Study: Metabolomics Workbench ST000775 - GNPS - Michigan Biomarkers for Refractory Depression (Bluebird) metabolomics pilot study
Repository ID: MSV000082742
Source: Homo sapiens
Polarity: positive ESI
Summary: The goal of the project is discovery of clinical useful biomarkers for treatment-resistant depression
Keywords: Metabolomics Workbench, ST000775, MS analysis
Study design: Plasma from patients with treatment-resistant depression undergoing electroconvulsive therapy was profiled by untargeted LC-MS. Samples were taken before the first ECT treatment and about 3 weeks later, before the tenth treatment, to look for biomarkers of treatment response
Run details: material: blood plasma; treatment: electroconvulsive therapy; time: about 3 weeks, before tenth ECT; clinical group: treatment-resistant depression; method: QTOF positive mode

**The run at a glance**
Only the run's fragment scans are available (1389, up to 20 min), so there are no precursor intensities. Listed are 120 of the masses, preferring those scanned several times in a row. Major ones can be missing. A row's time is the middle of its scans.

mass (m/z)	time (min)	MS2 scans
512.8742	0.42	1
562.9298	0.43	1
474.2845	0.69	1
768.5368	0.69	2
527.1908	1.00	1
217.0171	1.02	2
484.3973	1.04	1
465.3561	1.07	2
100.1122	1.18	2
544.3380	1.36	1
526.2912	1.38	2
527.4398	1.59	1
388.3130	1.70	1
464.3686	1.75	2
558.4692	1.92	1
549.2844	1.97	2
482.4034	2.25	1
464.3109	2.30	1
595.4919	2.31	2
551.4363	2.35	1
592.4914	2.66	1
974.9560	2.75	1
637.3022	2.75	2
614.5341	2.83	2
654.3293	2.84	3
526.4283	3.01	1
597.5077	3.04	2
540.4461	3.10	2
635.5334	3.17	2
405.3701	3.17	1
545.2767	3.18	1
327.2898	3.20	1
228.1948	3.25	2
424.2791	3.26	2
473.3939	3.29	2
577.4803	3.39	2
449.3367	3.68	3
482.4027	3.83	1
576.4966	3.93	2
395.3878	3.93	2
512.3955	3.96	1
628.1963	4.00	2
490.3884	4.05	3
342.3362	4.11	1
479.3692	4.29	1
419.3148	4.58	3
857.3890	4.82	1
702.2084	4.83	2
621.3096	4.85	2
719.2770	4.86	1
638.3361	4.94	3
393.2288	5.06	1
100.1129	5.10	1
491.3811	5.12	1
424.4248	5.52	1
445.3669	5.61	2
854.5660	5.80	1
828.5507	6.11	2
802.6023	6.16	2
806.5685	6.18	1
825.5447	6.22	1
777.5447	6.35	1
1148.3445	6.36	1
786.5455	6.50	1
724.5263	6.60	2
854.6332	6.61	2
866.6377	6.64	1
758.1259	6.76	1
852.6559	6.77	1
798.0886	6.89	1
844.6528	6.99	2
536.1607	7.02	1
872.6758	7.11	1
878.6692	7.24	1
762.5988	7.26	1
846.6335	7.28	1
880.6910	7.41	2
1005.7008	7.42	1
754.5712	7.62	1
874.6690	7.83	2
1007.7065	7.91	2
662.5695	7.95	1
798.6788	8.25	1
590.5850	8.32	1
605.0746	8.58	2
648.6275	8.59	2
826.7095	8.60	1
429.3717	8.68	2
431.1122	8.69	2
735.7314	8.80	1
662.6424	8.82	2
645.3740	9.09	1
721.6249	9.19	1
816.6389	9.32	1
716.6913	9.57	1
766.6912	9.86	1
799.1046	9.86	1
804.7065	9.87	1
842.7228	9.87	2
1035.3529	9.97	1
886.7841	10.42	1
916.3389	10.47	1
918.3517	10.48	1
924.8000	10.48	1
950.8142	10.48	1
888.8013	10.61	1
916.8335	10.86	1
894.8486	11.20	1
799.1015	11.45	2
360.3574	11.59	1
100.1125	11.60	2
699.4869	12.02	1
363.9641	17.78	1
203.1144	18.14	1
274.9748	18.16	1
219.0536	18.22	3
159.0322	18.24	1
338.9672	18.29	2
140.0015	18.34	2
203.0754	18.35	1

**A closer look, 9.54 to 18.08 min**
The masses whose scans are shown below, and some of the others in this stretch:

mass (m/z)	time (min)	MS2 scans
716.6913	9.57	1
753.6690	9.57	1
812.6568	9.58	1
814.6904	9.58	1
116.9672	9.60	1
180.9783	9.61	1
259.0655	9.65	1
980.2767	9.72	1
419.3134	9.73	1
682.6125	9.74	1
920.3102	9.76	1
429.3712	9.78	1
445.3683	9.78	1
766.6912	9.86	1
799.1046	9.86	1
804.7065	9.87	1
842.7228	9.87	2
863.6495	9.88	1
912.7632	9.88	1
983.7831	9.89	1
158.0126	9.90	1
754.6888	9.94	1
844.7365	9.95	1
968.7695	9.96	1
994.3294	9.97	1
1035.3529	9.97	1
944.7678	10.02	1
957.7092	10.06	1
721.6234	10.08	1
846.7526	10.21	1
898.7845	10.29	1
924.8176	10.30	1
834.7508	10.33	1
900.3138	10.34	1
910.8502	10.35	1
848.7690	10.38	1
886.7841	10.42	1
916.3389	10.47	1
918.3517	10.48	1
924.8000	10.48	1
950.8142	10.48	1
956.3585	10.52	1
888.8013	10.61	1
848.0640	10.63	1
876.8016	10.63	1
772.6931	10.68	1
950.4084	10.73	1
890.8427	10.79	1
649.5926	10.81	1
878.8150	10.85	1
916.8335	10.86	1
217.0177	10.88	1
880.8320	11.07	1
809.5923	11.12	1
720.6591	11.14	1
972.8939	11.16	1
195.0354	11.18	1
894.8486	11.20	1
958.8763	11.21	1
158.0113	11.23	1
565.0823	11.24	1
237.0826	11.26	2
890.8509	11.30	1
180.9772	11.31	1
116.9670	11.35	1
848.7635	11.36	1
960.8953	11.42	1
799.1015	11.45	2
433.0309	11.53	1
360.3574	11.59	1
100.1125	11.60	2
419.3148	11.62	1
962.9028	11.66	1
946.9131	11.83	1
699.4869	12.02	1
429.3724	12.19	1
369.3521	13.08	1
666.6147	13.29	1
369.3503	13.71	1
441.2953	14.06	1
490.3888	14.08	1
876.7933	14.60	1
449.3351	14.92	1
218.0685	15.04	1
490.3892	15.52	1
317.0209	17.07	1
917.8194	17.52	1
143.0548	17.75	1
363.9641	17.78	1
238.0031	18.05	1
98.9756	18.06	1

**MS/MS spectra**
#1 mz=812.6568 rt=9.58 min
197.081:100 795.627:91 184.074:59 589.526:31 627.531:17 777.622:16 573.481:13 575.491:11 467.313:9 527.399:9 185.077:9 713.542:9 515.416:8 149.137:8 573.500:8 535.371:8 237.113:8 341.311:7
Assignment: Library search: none. No formula scored well. Losses from the precursor: H2O + NH3 to 777.622.

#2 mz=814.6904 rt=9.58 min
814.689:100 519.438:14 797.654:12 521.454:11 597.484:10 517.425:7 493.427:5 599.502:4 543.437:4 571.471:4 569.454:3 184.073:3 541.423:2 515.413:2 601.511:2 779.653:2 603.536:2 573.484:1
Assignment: The ion is C51H92NO6+.

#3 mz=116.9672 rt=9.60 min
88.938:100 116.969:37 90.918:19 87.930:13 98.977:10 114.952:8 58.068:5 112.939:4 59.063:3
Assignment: Reads as inorganic or metal-containing ion. Estimated probability 0.80.

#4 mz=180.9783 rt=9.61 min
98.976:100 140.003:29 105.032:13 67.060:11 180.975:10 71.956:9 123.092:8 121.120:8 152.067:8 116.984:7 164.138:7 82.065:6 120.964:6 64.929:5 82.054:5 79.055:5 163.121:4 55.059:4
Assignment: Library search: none. No formula scored well.

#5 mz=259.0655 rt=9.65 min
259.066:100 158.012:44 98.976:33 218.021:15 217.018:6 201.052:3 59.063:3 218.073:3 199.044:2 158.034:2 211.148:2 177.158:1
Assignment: Probably not a sample metabolite as such: iron adduct ion, FeC13H17NO+. Estimated probability 0.67.

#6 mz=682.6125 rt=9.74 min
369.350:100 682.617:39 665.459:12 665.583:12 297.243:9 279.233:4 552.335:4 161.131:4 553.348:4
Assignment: Ion formula probably C45H80NO3+. This scan alone may not settle the call.

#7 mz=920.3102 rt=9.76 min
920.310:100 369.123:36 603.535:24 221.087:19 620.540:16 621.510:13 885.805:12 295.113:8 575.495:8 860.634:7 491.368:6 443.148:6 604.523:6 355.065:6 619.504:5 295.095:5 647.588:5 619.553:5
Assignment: Reads as siloxane background ion. This scan alone may not settle the call. Estimated probability 0.93.

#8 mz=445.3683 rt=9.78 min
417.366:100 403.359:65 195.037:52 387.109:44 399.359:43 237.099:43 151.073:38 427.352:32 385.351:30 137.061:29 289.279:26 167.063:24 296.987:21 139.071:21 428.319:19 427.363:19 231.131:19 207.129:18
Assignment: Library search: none. No formula scored well. Losses from the precursor: C2H2O to 403.359, C2H4O2 to 385.351. Low-mass fragments fit 137.061 C8H9O2+.

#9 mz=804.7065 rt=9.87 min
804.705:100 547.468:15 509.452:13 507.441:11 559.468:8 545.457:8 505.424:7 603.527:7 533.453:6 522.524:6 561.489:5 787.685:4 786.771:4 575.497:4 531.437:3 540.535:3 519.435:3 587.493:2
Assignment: The ion is C50H94NO6+. Estimated probability 0.98.
Fragment ions: 804.705 = C50H94NO6+ (precursor); 787.685 = C50H91O6+; 603.527 = C38H69NO4+•; 587.493 = C37H65NO4+•; 561.489 = C36H65O4+; 545.457 = C35H61O4+; 540.535 = C34H70NO3+; 522.524 = C34H68NO2+; 507.441 = C32H59O4+; 505.424 = C32H57O4+

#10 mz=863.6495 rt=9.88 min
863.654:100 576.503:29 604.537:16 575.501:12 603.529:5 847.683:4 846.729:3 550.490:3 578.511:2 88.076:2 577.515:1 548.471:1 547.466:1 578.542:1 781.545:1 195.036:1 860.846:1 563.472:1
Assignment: Ion formula probably C53H92KO6+.
Fragment ions: 863.654 = C53H92KO6+ (precursor); 604.537 = C41H73K+•; 603.529 = C41H72K+; 577.515 = C39H70K+; 576.503 = C39H69K+•; 550.490 = C37H67K+•; 547.466 = C37H64K+

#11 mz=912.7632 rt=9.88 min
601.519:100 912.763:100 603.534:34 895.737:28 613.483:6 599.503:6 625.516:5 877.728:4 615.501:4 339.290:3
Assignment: Ion formula probably C57H102NO7+.
Fragment ions: 912.763 = C57H102NO7+ (precursor); 895.737 = C57H99O7+; 613.483 = C39H65O5+; 603.534 = C39H71O4+; 601.519 = C39H69O4+; 599.503 = C39H67O4+

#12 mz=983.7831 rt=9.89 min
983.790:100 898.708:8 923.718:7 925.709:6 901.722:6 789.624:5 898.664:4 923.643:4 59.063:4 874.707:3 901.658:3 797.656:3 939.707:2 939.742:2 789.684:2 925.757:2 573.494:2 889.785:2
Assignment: Ion formula probably C63H103N2O6+. Another ion of the same compound would help confirm this. Estimated probability 0.58.
Fragment ions: 983.790 = C63H103N2O6+ (precursor); 939.742 = C62H99O6+; 925.757 = C61H99NO5+•; 925.709 = C59H93N2O6+; 923.718 = C61H95O6+; 901.722 = C61H93N2O3+; 898.708 = C62H92NO3+; 874.707 = C60H92NO3+; 797.656 = C53H85N2O3+; 789.624 = C51H83NO5+•; 573.494 = C40H63NO+•

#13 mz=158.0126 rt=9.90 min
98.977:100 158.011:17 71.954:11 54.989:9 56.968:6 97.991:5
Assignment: Reads as inorganic or metal-containing ion. Estimated probability 0.80.

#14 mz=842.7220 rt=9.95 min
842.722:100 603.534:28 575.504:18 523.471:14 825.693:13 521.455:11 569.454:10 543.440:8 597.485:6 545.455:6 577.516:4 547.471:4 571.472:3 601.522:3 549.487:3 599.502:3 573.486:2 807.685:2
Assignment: triacylglycerol; TG 50:5; C53H92O6; [M+NH4]+. Sum composition; the individual chains are not resolved.
Fragment ions: 842.722 = C53H96NO6+ (precursor); 807.685 = C53H91O5+; 603.534 = C39H71O4+; 601.522 = C39H69O4+; 599.502 = C39H67O4+; 575.504 = C37H67O4+; 573.486 = C37H65O4+; 571.472 = C37H63O4+; 549.487 = C35H65O4+; 547.471 = C35H63O4+; 545.455 = C35H61O4+; 543.440 = C35H59O4+; 523.471 = C33H63O4+; 521.455 = C33H61O4+

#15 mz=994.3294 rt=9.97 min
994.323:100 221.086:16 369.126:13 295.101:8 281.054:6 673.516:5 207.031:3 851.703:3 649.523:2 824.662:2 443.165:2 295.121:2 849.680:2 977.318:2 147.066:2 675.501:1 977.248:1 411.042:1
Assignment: Reads as siloxane background ion. This scan alone may not settle the call. Estimated probability 0.93.

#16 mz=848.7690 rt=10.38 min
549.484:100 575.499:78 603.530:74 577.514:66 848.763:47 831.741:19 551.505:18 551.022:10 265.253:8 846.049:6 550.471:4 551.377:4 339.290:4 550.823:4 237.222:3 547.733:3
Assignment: Ion formula probably C53H102NO6+. Another ion of the same compound would help confirm this.

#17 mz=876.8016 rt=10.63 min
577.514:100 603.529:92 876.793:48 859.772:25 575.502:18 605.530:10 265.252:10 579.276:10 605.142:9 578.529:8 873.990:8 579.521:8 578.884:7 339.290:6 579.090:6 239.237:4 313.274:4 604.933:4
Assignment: Ion formula probably C55H106NO6+. Another ion of the same compound would help confirm this.

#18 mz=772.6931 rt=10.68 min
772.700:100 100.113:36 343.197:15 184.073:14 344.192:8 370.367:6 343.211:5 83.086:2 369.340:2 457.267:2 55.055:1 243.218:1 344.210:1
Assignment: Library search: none. No formula scored well. Low-mass fragments fit 100.113 C6H14N+, 83.086 C6H11+.

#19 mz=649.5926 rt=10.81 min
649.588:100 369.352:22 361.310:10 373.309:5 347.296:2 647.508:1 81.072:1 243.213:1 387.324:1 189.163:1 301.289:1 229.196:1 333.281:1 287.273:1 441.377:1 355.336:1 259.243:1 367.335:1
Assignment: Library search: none. Ranked ion formulas (unconfirmed): C45H77O2+ 0.63. If right, neutral C45H76O2, [M+H]+. If C45H77O2+: assigned product ions: 373.309 C25H41O2+, 369.352 C27H45+, 361.310 C24H41O2+, 347.296 C23H39O2+, 301.289 C22H37+, 229.196 C17H25+.

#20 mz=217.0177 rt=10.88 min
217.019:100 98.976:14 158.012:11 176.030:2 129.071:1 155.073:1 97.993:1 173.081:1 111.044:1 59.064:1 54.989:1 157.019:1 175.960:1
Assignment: Probably not a sample metabolite as such: iron adduct ion, FeC10H11NO+. Estimated probability 0.55.

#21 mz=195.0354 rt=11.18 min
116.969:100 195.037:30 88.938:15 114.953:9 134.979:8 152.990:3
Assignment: Reads as inorganic or metal-containing ion. Estimated probability 0.80.

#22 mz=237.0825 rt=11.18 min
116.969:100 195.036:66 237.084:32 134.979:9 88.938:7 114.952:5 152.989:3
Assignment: Reads as inorganic or metal-containing ion. Estimated probability 0.93.

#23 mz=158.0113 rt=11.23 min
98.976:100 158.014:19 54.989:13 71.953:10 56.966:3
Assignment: Reads as inorganic or metal-containing ion. Estimated probability 0.80.

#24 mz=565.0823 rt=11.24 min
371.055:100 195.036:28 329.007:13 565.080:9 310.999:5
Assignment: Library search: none. Ranked ion formulas (unconfirmed): C16H27N2O16P2+ 0.30.

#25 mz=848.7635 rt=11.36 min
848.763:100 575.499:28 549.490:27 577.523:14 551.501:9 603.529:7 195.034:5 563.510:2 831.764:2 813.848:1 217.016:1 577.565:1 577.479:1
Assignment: Ion formula probably C53H100NO6+. What was isolated is the M+2 isotope of that ion.

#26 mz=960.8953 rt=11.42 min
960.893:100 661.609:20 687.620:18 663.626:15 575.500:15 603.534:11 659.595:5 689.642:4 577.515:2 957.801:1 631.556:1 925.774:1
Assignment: The ion is C61H118NO6+. This scan alone may not settle the call.

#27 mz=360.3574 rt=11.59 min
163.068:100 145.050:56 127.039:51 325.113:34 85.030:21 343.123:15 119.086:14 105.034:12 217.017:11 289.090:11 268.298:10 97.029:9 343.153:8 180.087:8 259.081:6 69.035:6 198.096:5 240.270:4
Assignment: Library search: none. No formula scored well. Low-mass fragments fit 119.086 C9H11+, 85.030 C4H5O2+.

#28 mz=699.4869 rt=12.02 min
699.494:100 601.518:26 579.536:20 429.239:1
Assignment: Likely formula C37H73O8P ([M+Na]+, ion C37H73NaO8P+). Estimated probability 0.80.
Fragment ions: 699.494 = C37H73NaO8P+ (precursor); 601.518 = C37H70NaO4+; 579.536 = C35H72NaO4+

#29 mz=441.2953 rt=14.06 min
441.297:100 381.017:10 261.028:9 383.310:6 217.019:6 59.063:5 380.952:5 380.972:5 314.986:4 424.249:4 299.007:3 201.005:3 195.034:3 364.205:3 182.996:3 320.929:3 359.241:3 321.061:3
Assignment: Ion formula probably C26H42NaO4+. Another ion of the same compound would help confirm this.

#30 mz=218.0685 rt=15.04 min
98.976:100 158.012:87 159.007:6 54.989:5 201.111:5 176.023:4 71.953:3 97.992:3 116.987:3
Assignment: Probably not a sample metabolite as such: calcium adduct ion, CaC7H16NO4+. Estimated probability 0.62.

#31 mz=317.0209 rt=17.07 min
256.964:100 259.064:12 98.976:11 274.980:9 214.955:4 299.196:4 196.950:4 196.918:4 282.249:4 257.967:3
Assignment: Reads as inorganic or metal-containing ion. Estimated probability 0.80.

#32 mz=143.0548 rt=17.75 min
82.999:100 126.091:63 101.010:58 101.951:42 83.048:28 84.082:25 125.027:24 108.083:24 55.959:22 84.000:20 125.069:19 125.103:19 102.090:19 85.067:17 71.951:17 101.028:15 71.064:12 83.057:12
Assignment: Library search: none. No formula scored well.

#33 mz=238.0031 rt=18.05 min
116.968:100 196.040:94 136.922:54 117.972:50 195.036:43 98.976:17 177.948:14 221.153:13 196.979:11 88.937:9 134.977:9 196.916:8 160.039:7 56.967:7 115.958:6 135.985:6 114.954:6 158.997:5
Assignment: Reads as inorganic or metal-containing ion. Estimated probability 0.80.

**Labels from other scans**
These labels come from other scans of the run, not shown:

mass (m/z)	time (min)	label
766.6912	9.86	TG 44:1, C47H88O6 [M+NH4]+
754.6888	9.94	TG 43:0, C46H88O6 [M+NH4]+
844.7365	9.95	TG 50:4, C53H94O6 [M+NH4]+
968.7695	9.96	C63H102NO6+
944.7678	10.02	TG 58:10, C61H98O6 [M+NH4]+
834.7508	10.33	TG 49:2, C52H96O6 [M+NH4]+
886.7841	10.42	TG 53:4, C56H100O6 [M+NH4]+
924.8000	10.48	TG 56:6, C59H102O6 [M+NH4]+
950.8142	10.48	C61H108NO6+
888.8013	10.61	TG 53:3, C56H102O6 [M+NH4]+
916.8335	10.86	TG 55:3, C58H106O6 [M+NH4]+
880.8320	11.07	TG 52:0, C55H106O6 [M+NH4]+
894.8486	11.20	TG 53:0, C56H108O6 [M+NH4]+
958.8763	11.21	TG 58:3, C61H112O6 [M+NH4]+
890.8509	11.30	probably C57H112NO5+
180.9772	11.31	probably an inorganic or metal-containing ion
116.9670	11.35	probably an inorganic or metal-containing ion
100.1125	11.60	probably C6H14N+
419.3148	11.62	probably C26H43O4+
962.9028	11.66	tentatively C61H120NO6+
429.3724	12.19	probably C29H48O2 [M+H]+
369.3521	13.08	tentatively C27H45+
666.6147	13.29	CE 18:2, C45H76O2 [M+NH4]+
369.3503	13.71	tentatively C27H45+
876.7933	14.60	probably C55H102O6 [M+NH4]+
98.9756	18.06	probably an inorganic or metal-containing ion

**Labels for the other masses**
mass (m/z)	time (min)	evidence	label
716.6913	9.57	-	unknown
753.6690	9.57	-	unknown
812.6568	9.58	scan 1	unknown
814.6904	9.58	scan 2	probably C51H92NO6+
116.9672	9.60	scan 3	probably an inorganic or metal-containing ion
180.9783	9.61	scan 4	unknown
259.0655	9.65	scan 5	probably an iron adduct ion
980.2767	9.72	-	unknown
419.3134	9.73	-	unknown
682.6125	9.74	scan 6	tentatively C45H80NO3+
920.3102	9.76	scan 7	probably a siloxane background ion
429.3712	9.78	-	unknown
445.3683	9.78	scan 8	unknown
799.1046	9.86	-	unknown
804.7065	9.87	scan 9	C50H94NO6+
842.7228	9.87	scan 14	TG 50:5, C53H92O6 [M+NH4]+
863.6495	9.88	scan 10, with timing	probably [M+K]+ of the molecule that gives 842.7228 (TG 50:5)
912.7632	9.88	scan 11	tentatively C57H102NO7+
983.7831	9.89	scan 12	tentatively C63H103N2O6+
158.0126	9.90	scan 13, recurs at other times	probably an inorganic or metal-containing ion (perhaps background, or a peak's tail)
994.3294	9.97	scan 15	probably a siloxane background ion
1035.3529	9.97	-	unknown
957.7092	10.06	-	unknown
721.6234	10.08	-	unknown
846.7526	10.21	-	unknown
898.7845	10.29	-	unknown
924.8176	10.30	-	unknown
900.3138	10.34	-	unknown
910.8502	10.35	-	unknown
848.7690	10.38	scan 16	tentatively C53H102NO6+
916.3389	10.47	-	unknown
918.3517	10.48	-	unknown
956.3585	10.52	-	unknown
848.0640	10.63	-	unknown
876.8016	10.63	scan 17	tentatively C55H106NO6+
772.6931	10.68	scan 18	unknown
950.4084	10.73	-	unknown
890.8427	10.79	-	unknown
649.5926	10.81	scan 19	unknown
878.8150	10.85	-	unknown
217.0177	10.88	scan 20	probably an iron adduct ion
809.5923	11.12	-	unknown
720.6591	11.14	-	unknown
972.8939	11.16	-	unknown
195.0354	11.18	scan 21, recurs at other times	probably an inorganic or metal-containing ion (perhaps background, or a peak's tail)
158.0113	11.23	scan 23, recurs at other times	probably an inorganic or metal-containing ion (perhaps background, or a peak's tail)
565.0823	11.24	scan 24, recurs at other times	unknown (perhaps background, or a peak's tail)
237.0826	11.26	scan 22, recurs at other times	probably an inorganic or metal-containing ion (perhaps background, or a peak's tail)
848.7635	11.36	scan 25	perhaps an isotope peak of C53H100NO6+
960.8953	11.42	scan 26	probably C61H118NO6+
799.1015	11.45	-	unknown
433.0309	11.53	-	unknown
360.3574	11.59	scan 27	unknown
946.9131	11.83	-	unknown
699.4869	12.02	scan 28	probably C37H73O8P [M+Na]+
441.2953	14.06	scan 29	tentatively C26H42NaO4+
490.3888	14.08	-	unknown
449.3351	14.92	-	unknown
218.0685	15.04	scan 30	probably a calcium adduct ion
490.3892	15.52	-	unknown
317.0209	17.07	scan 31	probably an inorganic or metal-containing ion
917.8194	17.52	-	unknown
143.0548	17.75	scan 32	unknown
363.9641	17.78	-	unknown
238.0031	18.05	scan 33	probably an inorganic or metal-containing ion

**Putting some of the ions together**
- At 9.87 min, 2 masses probably come from one molecule, TG 50:5 (C53H92O6): 842.7228 [M+NH4]+ and 863.6495 [M+K]+.